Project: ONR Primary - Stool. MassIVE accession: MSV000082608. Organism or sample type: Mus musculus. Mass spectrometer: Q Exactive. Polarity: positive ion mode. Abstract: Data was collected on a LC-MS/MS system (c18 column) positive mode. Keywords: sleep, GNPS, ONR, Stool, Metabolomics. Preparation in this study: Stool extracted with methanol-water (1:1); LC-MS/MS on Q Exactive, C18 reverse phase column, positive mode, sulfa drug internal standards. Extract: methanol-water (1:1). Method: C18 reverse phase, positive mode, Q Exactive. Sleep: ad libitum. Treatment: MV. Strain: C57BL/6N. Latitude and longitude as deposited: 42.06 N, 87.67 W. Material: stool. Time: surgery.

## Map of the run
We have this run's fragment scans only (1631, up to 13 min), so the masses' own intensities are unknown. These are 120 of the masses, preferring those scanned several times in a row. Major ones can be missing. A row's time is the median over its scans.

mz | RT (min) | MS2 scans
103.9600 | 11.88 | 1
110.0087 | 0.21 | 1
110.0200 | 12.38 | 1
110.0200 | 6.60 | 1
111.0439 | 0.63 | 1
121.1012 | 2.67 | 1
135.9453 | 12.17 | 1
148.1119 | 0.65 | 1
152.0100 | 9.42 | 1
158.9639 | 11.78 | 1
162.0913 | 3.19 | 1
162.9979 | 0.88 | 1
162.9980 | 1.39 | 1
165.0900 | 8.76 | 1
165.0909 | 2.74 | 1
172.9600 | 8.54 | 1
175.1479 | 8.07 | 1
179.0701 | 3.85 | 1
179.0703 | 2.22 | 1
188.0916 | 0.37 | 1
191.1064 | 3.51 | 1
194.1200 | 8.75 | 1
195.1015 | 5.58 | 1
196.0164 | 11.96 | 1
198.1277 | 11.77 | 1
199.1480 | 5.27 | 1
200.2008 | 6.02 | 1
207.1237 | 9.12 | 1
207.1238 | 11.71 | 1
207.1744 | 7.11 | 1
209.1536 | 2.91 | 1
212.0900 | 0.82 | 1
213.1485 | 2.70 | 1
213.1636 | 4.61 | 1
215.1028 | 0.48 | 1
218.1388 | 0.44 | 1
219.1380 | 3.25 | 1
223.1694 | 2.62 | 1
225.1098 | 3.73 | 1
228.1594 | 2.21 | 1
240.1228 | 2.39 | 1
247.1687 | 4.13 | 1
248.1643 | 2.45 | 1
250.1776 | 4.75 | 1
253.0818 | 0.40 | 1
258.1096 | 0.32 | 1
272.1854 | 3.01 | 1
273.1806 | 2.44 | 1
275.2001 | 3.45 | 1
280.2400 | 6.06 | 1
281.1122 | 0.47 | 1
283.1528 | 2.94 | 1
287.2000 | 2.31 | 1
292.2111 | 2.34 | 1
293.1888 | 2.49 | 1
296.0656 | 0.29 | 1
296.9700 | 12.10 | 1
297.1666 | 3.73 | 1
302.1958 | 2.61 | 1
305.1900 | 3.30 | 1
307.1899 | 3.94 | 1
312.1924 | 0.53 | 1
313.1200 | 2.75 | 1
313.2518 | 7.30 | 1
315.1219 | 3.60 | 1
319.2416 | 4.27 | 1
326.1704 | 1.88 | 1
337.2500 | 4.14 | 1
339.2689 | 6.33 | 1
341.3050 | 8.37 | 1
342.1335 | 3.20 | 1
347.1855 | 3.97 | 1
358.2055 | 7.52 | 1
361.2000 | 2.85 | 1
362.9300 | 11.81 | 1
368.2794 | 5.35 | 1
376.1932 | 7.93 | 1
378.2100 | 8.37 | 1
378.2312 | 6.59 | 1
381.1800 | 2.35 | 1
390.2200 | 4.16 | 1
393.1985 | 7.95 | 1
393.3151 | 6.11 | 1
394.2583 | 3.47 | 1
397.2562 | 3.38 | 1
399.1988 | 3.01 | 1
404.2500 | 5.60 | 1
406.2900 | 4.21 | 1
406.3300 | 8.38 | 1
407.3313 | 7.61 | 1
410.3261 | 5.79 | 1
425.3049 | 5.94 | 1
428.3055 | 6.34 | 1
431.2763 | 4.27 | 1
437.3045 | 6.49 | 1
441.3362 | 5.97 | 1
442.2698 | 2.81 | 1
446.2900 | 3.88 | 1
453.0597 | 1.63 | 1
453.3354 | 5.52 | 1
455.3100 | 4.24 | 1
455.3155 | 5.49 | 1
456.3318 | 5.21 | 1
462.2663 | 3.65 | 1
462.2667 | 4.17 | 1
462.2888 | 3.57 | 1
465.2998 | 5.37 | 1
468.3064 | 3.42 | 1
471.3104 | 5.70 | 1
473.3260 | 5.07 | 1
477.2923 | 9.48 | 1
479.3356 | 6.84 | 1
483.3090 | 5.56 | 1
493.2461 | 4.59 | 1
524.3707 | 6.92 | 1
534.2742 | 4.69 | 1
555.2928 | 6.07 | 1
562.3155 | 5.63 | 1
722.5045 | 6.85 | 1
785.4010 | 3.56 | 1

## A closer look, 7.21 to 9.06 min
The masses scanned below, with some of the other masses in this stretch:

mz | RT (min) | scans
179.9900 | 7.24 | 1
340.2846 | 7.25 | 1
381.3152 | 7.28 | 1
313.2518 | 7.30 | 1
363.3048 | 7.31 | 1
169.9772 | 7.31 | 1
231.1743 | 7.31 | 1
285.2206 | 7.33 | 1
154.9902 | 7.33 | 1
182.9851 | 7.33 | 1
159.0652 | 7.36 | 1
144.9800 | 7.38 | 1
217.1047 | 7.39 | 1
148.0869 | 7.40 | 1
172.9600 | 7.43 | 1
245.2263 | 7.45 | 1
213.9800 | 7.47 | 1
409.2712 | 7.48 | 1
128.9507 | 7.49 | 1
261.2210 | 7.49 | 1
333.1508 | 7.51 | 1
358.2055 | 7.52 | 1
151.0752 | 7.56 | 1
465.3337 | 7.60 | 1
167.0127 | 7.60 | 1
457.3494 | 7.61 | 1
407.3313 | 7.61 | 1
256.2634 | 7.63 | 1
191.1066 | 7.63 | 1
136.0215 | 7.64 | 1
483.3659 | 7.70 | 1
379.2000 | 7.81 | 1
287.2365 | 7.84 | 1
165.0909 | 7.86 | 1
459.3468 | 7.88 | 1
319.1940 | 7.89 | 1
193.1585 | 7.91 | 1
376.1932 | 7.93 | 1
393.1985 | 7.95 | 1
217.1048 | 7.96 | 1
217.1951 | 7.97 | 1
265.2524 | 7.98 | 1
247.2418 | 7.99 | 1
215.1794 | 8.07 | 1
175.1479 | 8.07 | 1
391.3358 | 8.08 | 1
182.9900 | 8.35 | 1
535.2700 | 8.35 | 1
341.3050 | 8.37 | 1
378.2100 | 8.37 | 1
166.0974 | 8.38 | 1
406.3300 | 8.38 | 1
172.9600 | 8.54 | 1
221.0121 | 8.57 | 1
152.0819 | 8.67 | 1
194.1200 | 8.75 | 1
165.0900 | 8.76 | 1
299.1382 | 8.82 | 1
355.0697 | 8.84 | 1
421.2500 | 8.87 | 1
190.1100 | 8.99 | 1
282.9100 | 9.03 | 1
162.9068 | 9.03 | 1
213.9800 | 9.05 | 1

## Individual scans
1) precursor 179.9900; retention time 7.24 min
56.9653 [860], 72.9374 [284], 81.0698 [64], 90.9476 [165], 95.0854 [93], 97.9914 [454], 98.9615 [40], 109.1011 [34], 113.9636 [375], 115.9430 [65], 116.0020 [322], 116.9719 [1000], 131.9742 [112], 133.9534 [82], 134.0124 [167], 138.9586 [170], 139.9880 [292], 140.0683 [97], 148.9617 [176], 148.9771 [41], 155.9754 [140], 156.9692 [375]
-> Likely inorganic or metal-containing ion.

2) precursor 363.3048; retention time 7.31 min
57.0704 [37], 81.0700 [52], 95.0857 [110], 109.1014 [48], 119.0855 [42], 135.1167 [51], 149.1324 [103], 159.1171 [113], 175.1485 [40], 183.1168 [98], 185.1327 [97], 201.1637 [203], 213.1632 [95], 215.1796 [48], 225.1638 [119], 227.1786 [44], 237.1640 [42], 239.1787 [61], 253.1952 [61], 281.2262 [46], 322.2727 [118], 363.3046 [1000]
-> Best ion formula, uncertain: C27H39+. This scan alone may not settle the call.

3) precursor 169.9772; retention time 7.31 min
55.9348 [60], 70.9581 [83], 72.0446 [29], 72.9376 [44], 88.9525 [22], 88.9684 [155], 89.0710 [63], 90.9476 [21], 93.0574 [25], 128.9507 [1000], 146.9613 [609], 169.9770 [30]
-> Likely inorganic or metal-containing ion.

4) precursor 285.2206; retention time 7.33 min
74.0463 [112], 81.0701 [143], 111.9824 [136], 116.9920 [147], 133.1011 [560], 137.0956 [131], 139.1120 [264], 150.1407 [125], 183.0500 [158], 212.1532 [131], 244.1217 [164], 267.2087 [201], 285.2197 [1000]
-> Best ion formula, uncertain: C20H29O+.

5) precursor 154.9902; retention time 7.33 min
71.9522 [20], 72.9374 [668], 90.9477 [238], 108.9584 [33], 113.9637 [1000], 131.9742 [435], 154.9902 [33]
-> Likely inorganic or metal-containing ion.

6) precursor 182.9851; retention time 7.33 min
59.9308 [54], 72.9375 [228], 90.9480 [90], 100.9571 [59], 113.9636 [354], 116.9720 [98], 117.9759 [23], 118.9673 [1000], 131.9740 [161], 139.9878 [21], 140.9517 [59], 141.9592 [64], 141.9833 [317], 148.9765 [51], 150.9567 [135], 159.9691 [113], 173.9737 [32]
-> Likely inorganic or metal-containing ion.

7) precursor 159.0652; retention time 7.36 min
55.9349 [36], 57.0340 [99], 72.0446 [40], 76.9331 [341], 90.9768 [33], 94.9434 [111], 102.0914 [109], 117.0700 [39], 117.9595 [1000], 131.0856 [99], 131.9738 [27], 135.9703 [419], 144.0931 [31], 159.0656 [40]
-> Likely inorganic or metal-containing ion. This scan alone may not settle the call.

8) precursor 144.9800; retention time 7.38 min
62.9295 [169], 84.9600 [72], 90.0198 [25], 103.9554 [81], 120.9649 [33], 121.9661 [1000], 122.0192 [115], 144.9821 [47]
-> Likely inorganic or metal-containing ion.

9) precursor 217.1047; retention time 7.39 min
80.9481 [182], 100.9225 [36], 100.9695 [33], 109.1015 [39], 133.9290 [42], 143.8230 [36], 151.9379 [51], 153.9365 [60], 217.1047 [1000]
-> Likely inorganic or metal-containing ion. This scan alone may not settle the call.

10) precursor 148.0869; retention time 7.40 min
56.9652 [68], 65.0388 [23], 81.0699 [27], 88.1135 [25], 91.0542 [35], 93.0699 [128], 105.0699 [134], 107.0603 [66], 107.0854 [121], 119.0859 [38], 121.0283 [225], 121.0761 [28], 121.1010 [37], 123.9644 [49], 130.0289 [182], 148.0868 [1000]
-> Neutral losses: HCN to 121.0761. Best ion formula, uncertain: C8H10N3+.

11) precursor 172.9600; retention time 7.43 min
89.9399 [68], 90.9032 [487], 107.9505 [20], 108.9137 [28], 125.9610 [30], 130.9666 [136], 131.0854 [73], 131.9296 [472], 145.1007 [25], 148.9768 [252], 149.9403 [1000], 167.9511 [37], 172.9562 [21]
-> Likely inorganic or metal-containing ion.

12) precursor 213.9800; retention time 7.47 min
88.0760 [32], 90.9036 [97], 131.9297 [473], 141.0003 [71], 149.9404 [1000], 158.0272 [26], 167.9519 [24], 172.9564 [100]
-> Likely inorganic or metal-containing ion.

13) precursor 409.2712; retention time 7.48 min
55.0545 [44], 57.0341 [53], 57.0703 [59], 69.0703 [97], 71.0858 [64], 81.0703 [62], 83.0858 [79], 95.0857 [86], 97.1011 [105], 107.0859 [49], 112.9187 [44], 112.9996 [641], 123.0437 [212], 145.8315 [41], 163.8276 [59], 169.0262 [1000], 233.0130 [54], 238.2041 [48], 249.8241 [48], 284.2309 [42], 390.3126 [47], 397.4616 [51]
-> C20H42O6P+; most likely C20H41O6P as [M+H]+. No structure assigned.
Chance of each structure for C20H41O6P [M+H]+:
  CCCCCCCCCCCCCCCC1OCC(COP(=O)(O)OC)O1 (in silico), p=19%
  not listed, p=81%

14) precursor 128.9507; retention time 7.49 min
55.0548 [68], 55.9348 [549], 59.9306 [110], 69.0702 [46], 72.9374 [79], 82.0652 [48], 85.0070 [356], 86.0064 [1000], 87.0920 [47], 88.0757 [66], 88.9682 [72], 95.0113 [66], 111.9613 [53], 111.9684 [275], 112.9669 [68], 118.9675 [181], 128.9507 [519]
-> Likely inorganic or metal-containing ion. This scan alone may not settle the call.

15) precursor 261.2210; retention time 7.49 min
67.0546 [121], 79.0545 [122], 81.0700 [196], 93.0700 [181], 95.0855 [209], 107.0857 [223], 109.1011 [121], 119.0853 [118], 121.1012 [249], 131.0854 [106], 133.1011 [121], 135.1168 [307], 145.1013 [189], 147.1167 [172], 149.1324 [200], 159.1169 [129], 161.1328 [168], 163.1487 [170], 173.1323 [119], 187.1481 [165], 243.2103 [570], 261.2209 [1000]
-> Neutral losses: H2O to 243.2103. Tentatively the lipid FA 18:3 (C18H30O2, [M+H-H2O]+).

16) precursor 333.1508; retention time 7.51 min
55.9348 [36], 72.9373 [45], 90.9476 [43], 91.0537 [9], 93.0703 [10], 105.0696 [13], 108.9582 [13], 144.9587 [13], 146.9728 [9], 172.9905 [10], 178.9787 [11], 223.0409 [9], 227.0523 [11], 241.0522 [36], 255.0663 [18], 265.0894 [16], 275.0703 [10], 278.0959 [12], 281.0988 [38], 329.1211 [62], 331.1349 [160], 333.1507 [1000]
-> Likely iron adduct ion: FeC18H29O2+.

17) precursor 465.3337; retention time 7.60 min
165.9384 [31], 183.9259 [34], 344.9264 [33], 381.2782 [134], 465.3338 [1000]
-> Best ion formula, uncertain: C29H46NaO3+.
Chance of each structure for C29H46O3 [M+Na]+:
  Testosterone decanoate, CCCCCCCCCC(=O)OC1CCC2C3CCC4=CC(=O)CCC4(C)C3CCC12C, p=31%
  not listed, p=69%

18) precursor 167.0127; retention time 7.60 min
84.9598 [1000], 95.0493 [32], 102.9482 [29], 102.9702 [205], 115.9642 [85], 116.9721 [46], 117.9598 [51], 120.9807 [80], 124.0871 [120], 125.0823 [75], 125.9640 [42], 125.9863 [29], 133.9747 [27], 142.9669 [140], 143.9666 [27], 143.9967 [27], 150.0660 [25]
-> Likely inorganic or metal-containing ion.

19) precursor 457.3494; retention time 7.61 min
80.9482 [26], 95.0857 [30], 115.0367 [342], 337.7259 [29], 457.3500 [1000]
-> Best ion formula, uncertain: C24H50NaO6+. Another ion of the same compound would help confirm this.

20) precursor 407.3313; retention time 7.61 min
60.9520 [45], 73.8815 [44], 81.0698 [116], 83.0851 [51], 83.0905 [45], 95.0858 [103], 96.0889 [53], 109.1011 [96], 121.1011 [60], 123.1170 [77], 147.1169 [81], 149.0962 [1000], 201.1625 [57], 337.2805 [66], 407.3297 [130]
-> Best ion formula, uncertain: C29H43O+. This scan alone may not settle the call.

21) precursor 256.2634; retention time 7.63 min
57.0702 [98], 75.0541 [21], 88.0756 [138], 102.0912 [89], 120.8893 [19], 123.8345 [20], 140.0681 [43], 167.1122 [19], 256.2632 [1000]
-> Likely Palmitamide, CCCCCCCCCCCCCCCC(N)=O or a close isomer (C16H33NO, [M+H]+). Likely class: Fatty Acyls.

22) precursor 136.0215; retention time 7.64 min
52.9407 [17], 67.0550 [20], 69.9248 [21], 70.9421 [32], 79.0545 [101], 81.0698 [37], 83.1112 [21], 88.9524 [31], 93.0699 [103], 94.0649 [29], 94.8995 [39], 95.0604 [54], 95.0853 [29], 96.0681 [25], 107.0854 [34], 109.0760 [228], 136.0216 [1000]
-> Best ion formula, uncertain: C7H6NS+.

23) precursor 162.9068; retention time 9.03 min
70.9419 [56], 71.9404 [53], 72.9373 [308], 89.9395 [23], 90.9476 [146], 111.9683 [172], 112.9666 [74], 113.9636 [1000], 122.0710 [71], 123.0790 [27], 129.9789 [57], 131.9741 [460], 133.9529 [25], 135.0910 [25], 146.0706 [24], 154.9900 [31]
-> Likely inorganic or metal-containing ion.

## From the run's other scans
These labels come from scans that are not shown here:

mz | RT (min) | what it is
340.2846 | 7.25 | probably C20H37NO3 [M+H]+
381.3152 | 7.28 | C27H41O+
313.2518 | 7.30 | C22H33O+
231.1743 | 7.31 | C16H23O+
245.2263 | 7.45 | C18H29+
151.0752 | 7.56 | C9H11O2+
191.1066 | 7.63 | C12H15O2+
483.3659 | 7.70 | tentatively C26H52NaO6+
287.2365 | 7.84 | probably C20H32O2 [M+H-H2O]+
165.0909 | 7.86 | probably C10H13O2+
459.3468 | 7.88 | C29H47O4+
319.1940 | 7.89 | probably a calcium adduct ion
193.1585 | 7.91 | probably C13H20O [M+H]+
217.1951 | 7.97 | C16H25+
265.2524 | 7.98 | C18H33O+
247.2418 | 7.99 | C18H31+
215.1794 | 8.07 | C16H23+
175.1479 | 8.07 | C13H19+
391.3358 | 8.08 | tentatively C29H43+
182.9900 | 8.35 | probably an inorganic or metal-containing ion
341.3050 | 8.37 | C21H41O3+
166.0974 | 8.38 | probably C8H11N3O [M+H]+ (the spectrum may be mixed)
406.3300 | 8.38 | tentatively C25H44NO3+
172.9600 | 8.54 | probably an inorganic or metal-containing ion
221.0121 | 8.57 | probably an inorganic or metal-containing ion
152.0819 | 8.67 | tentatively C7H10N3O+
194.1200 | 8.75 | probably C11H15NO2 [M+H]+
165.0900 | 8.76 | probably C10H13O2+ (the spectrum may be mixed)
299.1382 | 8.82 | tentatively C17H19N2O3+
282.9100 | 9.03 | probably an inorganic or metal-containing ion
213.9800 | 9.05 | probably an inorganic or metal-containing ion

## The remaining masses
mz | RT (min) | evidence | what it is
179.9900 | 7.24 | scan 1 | probably an inorganic or metal-containing ion
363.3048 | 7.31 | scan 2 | tentatively C27H39+
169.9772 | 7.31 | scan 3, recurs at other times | probably an inorganic or metal-containing ion (perhaps background, or a peak's tail)
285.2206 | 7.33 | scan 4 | tentatively C20H29O+
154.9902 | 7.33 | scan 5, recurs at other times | probably an inorganic or metal-containing ion (perhaps background, or a peak's tail)
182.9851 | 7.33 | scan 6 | probably an inorganic or metal-containing ion
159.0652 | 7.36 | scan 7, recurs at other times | probably an inorganic or metal-containing ion (perhaps background, or a peak's tail)
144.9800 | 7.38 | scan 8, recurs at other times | probably an inorganic or metal-containing ion (perhaps background, or a peak's tail)
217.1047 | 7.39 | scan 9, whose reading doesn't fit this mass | not assigned
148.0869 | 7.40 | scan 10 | tentatively C8H10N3+
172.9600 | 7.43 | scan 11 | probably an inorganic or metal-containing ion
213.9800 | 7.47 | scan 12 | probably an inorganic or metal-containing ion
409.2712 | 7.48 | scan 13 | probably C20H41O6P [M+H]+
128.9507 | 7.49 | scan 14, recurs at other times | probably an inorganic or metal-containing ion (perhaps background, or a peak's tail)
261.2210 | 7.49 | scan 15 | tentatively FA 18:3, C18H30O2 [M+H-H2O]+
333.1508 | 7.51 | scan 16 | probably an iron adduct ion
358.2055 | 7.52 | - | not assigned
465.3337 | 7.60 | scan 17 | tentatively C29H46NaO3+
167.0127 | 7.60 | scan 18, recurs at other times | probably an inorganic or metal-containing ion (perhaps background, or a peak's tail)
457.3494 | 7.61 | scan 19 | tentatively C24H50NaO6+
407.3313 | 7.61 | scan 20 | tentatively C29H43O+
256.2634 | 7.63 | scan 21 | likely Palmitamide or an isomer, C16H33NO [M+H]+, usually a lab contaminant
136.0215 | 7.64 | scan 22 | tentatively C7H6NS+
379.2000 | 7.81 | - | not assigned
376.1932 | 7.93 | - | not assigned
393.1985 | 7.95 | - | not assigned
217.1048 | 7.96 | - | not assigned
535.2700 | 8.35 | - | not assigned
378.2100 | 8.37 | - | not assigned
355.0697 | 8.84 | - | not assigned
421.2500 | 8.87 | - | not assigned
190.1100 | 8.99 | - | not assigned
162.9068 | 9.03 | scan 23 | probably an inorganic or metal-containing ion